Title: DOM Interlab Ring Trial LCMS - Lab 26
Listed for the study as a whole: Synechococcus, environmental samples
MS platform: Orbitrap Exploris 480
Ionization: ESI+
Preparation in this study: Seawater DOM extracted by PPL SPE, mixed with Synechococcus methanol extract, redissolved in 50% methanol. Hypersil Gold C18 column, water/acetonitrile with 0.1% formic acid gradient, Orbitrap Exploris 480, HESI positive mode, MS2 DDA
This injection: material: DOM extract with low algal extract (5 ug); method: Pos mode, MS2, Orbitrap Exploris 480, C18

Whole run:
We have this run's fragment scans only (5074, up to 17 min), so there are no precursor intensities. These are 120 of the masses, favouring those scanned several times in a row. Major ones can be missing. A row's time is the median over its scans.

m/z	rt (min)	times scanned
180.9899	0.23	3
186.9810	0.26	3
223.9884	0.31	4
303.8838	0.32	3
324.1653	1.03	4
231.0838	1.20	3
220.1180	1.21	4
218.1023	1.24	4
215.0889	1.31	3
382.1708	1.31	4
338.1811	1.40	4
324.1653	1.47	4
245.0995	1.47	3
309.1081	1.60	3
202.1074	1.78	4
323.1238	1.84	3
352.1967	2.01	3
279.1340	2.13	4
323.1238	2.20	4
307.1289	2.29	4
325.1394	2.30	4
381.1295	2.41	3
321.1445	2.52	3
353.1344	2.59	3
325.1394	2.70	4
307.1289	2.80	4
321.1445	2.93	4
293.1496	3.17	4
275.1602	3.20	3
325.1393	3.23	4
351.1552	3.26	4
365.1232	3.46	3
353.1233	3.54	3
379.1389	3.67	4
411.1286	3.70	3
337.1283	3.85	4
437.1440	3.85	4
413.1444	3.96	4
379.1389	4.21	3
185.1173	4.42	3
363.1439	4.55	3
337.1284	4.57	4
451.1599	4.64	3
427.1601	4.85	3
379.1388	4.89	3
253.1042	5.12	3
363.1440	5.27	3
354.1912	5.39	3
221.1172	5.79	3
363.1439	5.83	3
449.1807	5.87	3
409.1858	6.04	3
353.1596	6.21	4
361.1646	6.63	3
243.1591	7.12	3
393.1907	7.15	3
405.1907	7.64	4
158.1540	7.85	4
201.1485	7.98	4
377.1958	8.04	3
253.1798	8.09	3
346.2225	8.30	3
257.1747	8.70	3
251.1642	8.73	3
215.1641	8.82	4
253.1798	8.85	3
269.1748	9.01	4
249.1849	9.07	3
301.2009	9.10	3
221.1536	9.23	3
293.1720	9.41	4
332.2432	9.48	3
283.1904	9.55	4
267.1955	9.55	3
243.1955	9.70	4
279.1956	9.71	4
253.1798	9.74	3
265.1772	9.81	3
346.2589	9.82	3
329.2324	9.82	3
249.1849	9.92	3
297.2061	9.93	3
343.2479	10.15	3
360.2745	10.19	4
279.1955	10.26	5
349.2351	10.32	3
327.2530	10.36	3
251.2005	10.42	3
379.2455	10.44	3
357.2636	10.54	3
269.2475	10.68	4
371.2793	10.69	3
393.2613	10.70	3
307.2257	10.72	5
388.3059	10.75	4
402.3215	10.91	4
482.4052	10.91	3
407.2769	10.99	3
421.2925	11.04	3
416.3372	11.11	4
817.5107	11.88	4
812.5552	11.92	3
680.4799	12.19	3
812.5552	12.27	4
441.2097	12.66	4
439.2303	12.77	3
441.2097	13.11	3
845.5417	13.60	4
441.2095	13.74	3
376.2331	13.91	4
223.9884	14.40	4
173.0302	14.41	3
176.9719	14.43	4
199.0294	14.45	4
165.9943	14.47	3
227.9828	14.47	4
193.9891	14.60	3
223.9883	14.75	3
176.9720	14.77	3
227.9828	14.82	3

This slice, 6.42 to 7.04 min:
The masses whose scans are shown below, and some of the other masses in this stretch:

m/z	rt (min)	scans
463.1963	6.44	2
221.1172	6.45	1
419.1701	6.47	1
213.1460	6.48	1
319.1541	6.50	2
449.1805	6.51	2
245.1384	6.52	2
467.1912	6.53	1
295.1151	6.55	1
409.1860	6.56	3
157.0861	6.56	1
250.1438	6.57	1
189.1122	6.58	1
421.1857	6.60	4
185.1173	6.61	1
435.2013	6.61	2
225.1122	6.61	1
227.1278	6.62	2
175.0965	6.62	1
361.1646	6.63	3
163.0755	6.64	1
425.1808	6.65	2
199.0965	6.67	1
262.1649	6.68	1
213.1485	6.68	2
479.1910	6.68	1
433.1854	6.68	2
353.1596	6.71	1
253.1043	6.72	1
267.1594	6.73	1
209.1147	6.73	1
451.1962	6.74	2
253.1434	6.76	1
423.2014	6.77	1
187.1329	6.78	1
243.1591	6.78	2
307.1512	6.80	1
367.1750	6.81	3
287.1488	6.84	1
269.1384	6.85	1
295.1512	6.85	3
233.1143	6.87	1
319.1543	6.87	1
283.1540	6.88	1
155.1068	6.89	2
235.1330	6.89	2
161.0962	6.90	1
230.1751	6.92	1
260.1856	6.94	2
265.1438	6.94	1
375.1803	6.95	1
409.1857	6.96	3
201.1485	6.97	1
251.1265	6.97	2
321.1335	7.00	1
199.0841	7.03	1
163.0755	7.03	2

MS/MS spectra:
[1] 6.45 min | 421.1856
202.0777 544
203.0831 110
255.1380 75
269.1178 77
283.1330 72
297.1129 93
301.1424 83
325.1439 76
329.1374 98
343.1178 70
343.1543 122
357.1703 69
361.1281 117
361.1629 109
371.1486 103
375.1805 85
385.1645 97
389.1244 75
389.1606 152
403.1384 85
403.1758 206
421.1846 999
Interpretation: Ion C22H29O8+, likely [M+H]+ of C22H28O8; structure open.
Peak assignments:
- 421.1846 = C22H29O8+ (precursor)
- 403.1758 = C22H27O7+ (H2O lost)
- 385.1645 = C22H25O6+ (2 H2O lost)
- 375.1805 = C21H27O6+ (CH2O2 lost)
- 371.1486 = C21H23O6+
- 361.1281 = C19H21O7+ (C3H8O lost)
- 357.1703 = C21H25O5+ (CH2O2 + H2O lost)
- 343.1543 = C20H23O5+ (C2H6O3 lost)
- 343.1178 = C19H19O6+
- 329.1374 = C19H21O5+ (C3H8O3 lost)
- 325.1439 = C20H21O4+
- 301.1424 = C18H21O4+
- 283.1330 = C18H19O3+
- 269.1178 = C17H17O3+
- 255.1380 = C17H19O2+

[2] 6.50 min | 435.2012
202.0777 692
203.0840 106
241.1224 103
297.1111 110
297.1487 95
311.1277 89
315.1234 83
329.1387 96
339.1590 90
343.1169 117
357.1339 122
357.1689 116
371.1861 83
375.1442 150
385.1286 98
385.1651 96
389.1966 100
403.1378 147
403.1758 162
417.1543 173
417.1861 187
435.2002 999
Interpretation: The ion is C23H31O8+.
Peak assignments:
- 435.2002 = C23H31O8+ (precursor)
- 403.1758 = C22H27O7+ (CH4O lost)
- 389.1966 = C22H29O6+ (CH2O2 lost)
- 385.1651 = C22H25O6+
- 375.1442 = C20H23O7+ (C3H8O lost)
- 371.1861 = C22H27O5+ (CH2O2 + H2O lost)
- 357.1689 = C21H25O5+ (C2H6O3 lost)
- 357.1339 = C20H21O6+
- 339.1590 = C21H23O4+
- 329.1387 = C19H21O5+
- 315.1234 = C18H19O5+
- 297.1487 = C19H21O3+
- 241.1224 = C16H17O2+

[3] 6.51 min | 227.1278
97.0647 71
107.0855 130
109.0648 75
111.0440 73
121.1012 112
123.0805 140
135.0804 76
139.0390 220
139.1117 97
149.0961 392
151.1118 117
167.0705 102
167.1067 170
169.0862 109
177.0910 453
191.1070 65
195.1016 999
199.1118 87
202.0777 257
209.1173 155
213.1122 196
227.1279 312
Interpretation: Ion C12H19O4+, likely [M+H]+ of C12H18O4; structure open.
Peak assignments:
- 227.1279 = C12H19O4+ (precursor)
- 213.1122 = C11H17O4+ (CH2 lost)
- 209.1173 = C12H17O3+ (H2O lost)
- 195.1016 = C11H15O3+ (CH4O lost)
- 191.1070 = C12H15O2+ (2 H2O lost)
- 177.0910 = C11H13O2+
- 169.0862 = C9H13O3+ (C3H6O lost)
- 167.1067 = C10H15O2+ (C2H4O2 lost)
- 167.0705 = C9H11O3+ (C3H8O lost)
- 151.1118 = C10H15O+ (C2H4O3 lost)
- 149.0961 = C10H13O+ (C2H6O3 lost)
- 139.1117 = C9H15O+ (C3H4O3 lost)
- 139.0390 = C7H7O3+ (C5H12O lost)
- 135.0804 = C9H11O+ (C3H8O3 lost)
- 121.1012 = C9H13+
- 111.0440 = C6H7O2+
- 109.0648 = C7H9O+
- 107.0855 = C8H11+
- 97.0647 = C6H9O+

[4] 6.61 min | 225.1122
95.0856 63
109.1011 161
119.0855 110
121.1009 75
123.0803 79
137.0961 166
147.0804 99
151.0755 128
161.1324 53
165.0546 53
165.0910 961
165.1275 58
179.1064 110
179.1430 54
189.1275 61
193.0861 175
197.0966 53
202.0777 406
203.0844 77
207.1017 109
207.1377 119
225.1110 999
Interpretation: Ion C12H17O4+, likely [M+H]+ of C12H16O4; structure open.
Peak assignments:
- 225.1110 = C12H17O4+ (precursor)
- 207.1017 = C12H15O3+ (H2O lost)
- 193.0861 = C11H13O3+ (CH4O lost)
- 179.1064 = C11H15O2+ (CH2O2 lost)
- 165.0910 = C10H13O2+ (C2H4O2 lost)
- 165.0546 = C9H9O3+ (C3H8O lost)
- 151.0755 = C9H11O2+ (C3H6O2 lost)
- 147.0804 = C10H11O+ (C2H6O3 lost)
- 137.0961 = C9H13O+ (C3H4O3 lost)
- 121.1009 = C9H13+
- 119.0855 = C9H11+
- 109.1011 = C8H13+
- 95.0856 = C7H11+

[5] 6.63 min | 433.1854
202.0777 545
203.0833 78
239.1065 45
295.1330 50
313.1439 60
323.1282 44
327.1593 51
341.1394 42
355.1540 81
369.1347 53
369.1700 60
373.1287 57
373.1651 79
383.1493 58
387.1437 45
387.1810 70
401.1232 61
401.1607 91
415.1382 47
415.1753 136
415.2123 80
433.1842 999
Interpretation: Ion C23H29O8+, likely [M+H]+ of C23H28O8; structure open.
Peak assignments:
- 433.1842 = C23H29O8+ (precursor)
- 415.1753 = C23H27O7+ (H2O lost)
- 387.1810 = C22H27O6+ (CH2O2 lost)
- 387.1437 = C21H23O7+ (C2H6O lost)
- 383.1493 = C22H23O6+
- 373.1651 = C21H25O6+ (C2H4O2 lost)
- 373.1287 = C20H21O7+ (C3H8O lost)
- 369.1700 = C22H25O5+ (CH2O2 + H2O lost)
- 355.1540 = C21H23O5+ (C2H6O3 lost)
- 327.1593 = C20H23O4+
- 323.1282 = C20H19O4+
- 313.1439 = C19H21O4+
- 295.1330 = C19H19O3+
- 239.1065 = C16H15O2+

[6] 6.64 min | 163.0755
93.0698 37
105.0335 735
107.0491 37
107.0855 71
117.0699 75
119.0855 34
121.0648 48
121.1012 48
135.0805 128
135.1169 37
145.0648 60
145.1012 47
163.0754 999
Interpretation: The ion is C10H11O2+.
Peak assignments:
- 163.0754 = C10H11O2+ (precursor)
- 145.0648 = C10H9O+ (H2O lost)
- 135.0805 = C9H11O+ (CO lost)
- 121.0648 = C8H9O+ (C2H2O lost)
- 119.0855 = C9H11+ (CO2 lost)
- 117.0699 = C9H9+ (CH2O2 lost)
- 107.0855 = C8H11+ (C2O2 lost)
- 107.0491 = C7H7O+ (C3H4O lost)
- 105.0335 = C7H5O+ (C3H6O lost)
- 93.0698 = C7H9+ (C3H2O2 lost)

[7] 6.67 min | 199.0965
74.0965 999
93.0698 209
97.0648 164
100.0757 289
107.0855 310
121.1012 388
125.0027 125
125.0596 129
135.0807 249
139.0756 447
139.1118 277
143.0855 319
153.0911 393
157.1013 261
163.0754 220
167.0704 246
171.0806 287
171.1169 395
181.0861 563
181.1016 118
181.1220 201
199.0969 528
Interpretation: Tentative composition C10H15O4+.
Peak assignments:
- 199.0969 = C10H15O4+ (precursor)
- 181.0861 = C10H13O3+ (H2O lost)
- 167.0704 = C9H11O3+ (CH4O lost)
- 163.0754 = C10H11O2+ (2 H2O lost)
- 153.0911 = C9H13O2+ (CH2O2 lost)
- 139.0756 = C8H11O2+ (C2H4O2 lost)
- 135.0807 = C9H11O+ (CH2O2 + H2O lost)
- 125.0596 = C7H9O2+ (C3H6O2 lost)
- 121.1012 = C9H13+ (CH2O4 lost)
- 107.0855 = C8H11+ (C2H4O4 lost)
- 97.0648 = C6H9O+
- 93.0698 = C7H9+

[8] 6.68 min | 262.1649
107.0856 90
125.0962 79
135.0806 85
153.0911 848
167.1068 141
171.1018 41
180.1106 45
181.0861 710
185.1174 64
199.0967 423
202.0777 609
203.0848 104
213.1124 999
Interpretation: The ion is C12H24NO5+.
Peak assignments:
- 213.1124 = C11H17O4+
- 199.0967 = C10H15O4+
- 185.1174 = C10H17O3+ (C2H7NO2 lost)
- 181.0861 = C10H13O3+
- 171.1018 = C9H15O3+ (C3H9NO2 lost)
- 167.1068 = C10H15O2+
- 153.0911 = C9H13O2+
- 135.0806 = C9H11O+
- 125.0962 = C8H13O+
- 107.0856 = C8H11+

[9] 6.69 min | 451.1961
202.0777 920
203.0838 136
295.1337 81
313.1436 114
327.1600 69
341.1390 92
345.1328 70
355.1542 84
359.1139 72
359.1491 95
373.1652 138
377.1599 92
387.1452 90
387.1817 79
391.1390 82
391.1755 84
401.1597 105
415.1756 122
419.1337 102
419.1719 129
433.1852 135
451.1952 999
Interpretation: The ion is C23H31O9+.
Peak assignments:
- 451.1952 = C23H31O9+ (precursor)
- 433.1852 = C23H29O8+ (H2O lost)
- 415.1756 = C23H27O7+ (2 H2O lost)
- 401.1597 = C22H25O7+
- 391.1755 = C21H27O7+ (C2H4O2 lost)
- 391.1390 = C20H23O8+ (C3H8O lost)
- 377.1599 = C20H25O7+ (C3H6O2 lost)
- 373.1652 = C21H25O6+ (C2H6O3 lost)
- 359.1491 = C20H23O6+ (C3H8O3 lost)
- 355.1542 = C21H23O5+
- 345.1328 = C19H21O6+
- 341.1390 = C20H21O5+
- 327.1600 = C20H23O4+
- 313.1436 = C19H21O4+

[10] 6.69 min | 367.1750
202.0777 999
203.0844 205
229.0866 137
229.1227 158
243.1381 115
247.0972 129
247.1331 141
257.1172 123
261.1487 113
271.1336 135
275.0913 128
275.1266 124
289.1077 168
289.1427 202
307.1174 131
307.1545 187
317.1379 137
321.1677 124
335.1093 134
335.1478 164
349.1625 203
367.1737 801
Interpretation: Ion C19H27O7+, likely [M+H]+ of C19H26O7; structure open.
Possible structures for C19H26O7 [M+H]+ (probability):
- 0.14 COC(=O)C1(O)C(=O)C2(CC=C(C)C)CC(O)C(C)(C)OC2=C1C(C)=O
- 0.86 not listed
Peak assignments:
- 367.1737 = C19H27O7+ (precursor)
- 317.1379 = C18H21O5+
- 307.1545 = C17H23O5+ (C2H4O2 lost)
- 307.1174 = C16H19O6+ (C3H8O lost)
- 289.1427 = C17H21O4+ (C2H6O3 lost)
- 289.1077 = C16H17O5+
- 271.1336 = C17H19O3+
- 261.1487 = C16H21O3+
- 257.1172 = C16H17O3+
- 247.1331 = C15H19O3+
- 247.0972 = C14H15O4+
- 243.1381 = C16H19O2+
- 229.1227 = C15H17O2+

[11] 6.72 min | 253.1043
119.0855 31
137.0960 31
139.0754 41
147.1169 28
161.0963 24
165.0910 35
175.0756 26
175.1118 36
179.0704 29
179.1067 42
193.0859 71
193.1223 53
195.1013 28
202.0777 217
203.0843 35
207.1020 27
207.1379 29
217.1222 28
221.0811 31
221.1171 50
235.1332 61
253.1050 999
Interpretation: Tentative composition C11H18NaO5+. This ion alone may not settle the call.

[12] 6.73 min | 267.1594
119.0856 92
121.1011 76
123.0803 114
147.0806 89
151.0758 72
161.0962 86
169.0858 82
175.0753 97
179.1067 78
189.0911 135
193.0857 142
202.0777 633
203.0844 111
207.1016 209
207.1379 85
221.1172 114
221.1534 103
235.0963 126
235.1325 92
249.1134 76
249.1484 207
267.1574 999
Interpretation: Precursor loses H2O to 249.1484, CH4O to 235.1325, CH2O2 to 221.1534, C2H6O to 221.1172. Small ions: 151.0758 C9H11O2+, 121.1011 C9H13+, 119.0856 C9H11+.

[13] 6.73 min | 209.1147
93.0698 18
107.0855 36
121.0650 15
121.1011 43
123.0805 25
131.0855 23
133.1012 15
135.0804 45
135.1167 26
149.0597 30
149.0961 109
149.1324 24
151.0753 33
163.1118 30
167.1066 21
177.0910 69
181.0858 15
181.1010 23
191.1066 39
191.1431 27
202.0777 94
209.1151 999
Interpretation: Ion C10H18NaO3+, likely [M+Na]+ of C10H18O3; structure open.

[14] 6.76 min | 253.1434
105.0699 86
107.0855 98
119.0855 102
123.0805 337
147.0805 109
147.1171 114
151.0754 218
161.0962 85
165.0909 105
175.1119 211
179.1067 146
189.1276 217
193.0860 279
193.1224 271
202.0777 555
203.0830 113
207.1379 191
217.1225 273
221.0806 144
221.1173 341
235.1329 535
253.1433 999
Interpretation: Ion C14H21O4+, likely [M+H]+ of C14H20O4; structure open.
Peak assignments:
- 253.1433 = C14H21O4+ (precursor)
- 235.1329 = C14H19O3+ (H2O lost)
- 221.1173 = C13H17O3+ (CH4O lost)
- 217.1225 = C14H17O2+ (2 H2O lost)
- 207.1379 = C13H19O2+ (CH2O2 lost)
- 193.1224 = C12H17O2+ (C2H4O2 lost)
- 193.0860 = C11H13O3+ (C3H8O lost)
- 189.1276 = C13H17O+ (CH2O2 + H2O lost)
- 179.1067 = C11H15O2+ (C3H6O2 lost)
- 175.1119 = C12H15O+ (C2H6O3 lost)
- 165.0909 = C10H13O2+ (C4H8O2 lost)
- 161.0962 = C11H13O+ (C3H8O3 lost)
- 151.0754 = C9H11O2+
- 147.1171 = C11H15+
- 147.0805 = C10H11O+
- 119.0855 = C9H11+
- 107.0855 = C8H11+
- 105.0699 = C8H9+

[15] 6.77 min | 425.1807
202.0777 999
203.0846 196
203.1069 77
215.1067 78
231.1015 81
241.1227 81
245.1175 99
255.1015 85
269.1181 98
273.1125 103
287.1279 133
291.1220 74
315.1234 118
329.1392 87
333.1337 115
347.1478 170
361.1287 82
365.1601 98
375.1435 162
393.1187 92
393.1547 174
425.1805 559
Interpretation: Ion C21H29O9+, likely [M+H]+ of C21H28O9; structure open.
Peak assignments:
- 425.1805 = C21H29O9+ (precursor)
- 393.1547 = C20H25O8+ (CH4O lost)
- 375.1435 = C20H23O7+
- 365.1601 = C19H25O7+ (C2H4O2 lost)
- 361.1287 = C19H21O7+
- 333.1337 = C18H21O6+ (C3H8O3 lost)
- 329.1392 = C19H21O5+
- 315.1234 = C18H19O5+
- 291.1220 = C16H19O5+
- 287.1279 = C17H19O4+
- 273.1125 = C16H17O4+
- 245.1175 = C15H17O3+
- 241.1227 = C16H17O2+
- 231.1015 = C14H15O3+
- 215.1067 = C14H15O2+
- 203.1069 = C13H15O2+

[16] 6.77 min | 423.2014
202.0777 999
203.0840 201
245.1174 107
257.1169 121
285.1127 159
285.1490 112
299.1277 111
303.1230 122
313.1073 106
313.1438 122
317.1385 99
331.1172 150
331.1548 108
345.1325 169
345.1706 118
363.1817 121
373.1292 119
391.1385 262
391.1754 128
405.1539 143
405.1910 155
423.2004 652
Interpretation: Tentative composition C22H31O8+.
Peak assignments:
- 423.2004 = C22H31O8+ (precursor)
- 405.1910 = C22H29O7+ (H2O lost)
- 391.1754 = C21H27O7+ (CH4O lost)
- 345.1706 = C20H25O5+ (C2H6O3 lost)
- 345.1325 = C19H21O6+
- 331.1548 = C19H23O5+ (C3H8O3 lost)
- 317.1385 = C18H21O5+
- 313.1438 = C19H21O4+
- 303.1230 = C17H19O5+
- 285.1490 = C18H21O3+
- 257.1169 = C16H17O3+
- 245.1174 = C15H17O3+

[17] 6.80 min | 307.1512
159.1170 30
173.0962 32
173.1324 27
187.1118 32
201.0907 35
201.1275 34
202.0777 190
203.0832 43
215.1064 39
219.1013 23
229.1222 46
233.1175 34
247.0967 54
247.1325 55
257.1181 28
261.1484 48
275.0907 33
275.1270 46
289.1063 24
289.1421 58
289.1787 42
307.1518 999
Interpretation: Tentative composition C15H24NaO5+. This ion alone may not settle the call.

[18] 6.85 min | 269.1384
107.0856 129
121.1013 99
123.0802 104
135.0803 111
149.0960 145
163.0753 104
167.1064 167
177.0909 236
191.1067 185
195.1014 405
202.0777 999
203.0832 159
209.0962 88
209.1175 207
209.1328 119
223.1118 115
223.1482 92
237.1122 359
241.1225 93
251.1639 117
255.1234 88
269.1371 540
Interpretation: Ion C14H21O5+, likely [M+H]+ of C14H20O5; structure open.
Possible structures for C14H20O5 [M+H]+ (probability):
- 0.45 COC(=O)CC=CCC1C(=O)CCC1CC(=O)OC
- 0.05 COC(=O)CC1CCOC(=O)C12CC(C)(C)CC2=O
- 0.50 not listed
Peak assignments:
- 269.1371 = C14H21O5+ (precursor)
- 255.1234 = C13H19O5+ (CH2 lost)
- 237.1122 = C13H17O4+ (CH4O lost)
- 209.1175 = C12H17O3+ (C2H4O2 lost)
- 195.1014 = C11H15O3+ (C3H6O2 lost)
- 191.1067 = C12H15O2+ (C2H6O3 lost)
- 177.0909 = C11H13O2+ (C3H8O3 lost)
- 167.1064 = C10H15O2+
- 163.0753 = C10H11O2+
- 149.0960 = C10H13O+
- 135.0803 = C9H11O+
- 121.1013 = C9H13+
- 107.0856 = C8H11+

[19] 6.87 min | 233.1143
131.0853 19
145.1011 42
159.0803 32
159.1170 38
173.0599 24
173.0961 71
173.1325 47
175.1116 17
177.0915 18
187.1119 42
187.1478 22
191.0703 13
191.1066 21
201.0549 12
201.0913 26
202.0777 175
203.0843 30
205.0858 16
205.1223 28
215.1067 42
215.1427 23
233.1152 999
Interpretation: Tentative composition C12H18NaO3+. This spectrum alone may not be enough to confirm it.

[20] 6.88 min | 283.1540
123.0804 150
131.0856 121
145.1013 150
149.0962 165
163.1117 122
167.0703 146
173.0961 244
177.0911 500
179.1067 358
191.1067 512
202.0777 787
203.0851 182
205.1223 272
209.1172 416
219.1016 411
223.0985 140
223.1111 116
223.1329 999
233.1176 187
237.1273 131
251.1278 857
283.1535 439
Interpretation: Ion C15H23O5+, likely [M+H]+ of C15H22O5; structure open.
Peak assignments:
- 283.1535 = C15H23O5+ (precursor)
- 251.1278 = C14H19O4+ (CH4O lost)
- 233.1176 = C14H17O3+
- 223.1329 = C13H19O3+ (C2H4O2 lost)
- 219.1016 = C13H15O3+
- 209.1172 = C12H17O3+ (C3H6O2 lost)
- 205.1223 = C13H17O2+ (C2H6O3 lost)
- 191.1067 = C12H15O2+ (C3H8O3 lost)
- 179.1067 = C11H15O2+
- 177.0911 = C11H13O2+
- 173.0961 = C12H13O+
- 167.0703 = C9H11O3+
- 163.1117 = C11H15O+
- 149.0962 = C10H13O+
- 145.1013 = C11H13+
- 131.0856 = C10H11+

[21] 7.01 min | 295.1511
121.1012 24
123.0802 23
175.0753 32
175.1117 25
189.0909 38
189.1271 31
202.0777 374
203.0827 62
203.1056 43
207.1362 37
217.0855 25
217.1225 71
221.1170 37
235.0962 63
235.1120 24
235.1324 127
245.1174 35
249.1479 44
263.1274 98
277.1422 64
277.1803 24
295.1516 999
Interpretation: Tentative composition C14H24NaO5+. This spectrum alone may not be enough to confirm it.

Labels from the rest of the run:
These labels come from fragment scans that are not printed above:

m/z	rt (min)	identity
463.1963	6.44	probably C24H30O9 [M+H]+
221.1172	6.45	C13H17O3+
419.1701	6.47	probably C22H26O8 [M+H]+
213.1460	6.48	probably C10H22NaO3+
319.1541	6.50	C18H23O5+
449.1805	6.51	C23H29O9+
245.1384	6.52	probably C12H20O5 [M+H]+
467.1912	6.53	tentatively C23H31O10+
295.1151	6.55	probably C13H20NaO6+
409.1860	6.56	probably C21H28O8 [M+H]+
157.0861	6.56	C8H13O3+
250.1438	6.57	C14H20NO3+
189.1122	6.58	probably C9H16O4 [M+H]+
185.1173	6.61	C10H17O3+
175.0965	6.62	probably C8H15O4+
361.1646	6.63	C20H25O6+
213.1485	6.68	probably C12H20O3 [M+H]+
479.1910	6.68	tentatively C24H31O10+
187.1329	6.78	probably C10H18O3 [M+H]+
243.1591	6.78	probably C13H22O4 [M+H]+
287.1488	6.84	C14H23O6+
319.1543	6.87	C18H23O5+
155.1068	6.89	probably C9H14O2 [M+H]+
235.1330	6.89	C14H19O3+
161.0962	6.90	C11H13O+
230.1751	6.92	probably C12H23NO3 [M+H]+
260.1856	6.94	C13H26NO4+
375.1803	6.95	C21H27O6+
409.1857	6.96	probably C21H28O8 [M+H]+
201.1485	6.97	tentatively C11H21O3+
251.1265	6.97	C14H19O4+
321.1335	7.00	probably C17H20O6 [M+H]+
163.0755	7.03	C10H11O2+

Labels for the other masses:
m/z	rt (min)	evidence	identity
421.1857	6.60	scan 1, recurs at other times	probably C22H28O8 [M+H]+ (perhaps background, or a peak's tail)
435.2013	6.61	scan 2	C23H31O8+
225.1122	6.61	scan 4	probably C12H16O4 [M+H]+
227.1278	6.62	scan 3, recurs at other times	probably C12H18O4 [M+H]+ (perhaps background, or a peak's tail)
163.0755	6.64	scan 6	C10H11O2+
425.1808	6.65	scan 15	probably C21H28O9 [M+H]+
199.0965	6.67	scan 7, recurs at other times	tentatively C10H15O4+ (perhaps background, or a peak's tail)
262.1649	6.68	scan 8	C12H24NO5+
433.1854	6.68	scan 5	probably C23H28O8 [M+H]+
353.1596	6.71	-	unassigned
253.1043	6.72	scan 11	tentatively C11H18NaO5+
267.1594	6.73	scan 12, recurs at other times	unassigned (perhaps background, or a peak's tail)
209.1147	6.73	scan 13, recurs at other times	probably C10H18O3 [M+Na]+ (perhaps background, or a peak's tail)
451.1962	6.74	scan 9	C23H31O9+
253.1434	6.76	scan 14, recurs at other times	probably C14H20O4 [M+H]+ (perhaps background, or a peak's tail)
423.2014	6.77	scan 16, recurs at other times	tentatively C22H31O8+ (perhaps background, or a peak's tail)
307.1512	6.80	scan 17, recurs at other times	tentatively C15H24NaO5+ (perhaps background, or a peak's tail)
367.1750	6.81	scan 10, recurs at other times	probably C19H26O7 [M+H]+ (perhaps background, or a peak's tail)
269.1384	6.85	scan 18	probably C14H20O5 [M+H]+
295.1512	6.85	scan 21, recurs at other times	tentatively C14H24NaO5+ (perhaps background, or a peak's tail)
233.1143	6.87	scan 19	tentatively C12H18NaO3+
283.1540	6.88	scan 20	probably C15H22O5 [M+H]+
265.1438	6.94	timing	probably [M+H-H2O]+ of the molecule that gives 283.1540 (C15H22O5)
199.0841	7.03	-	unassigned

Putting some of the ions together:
- At 6.88 min, 2 masses probably come from one molecule, C15H22O5: 283.1540 [M+H]+ and 265.1438 [M+H-H2O]+.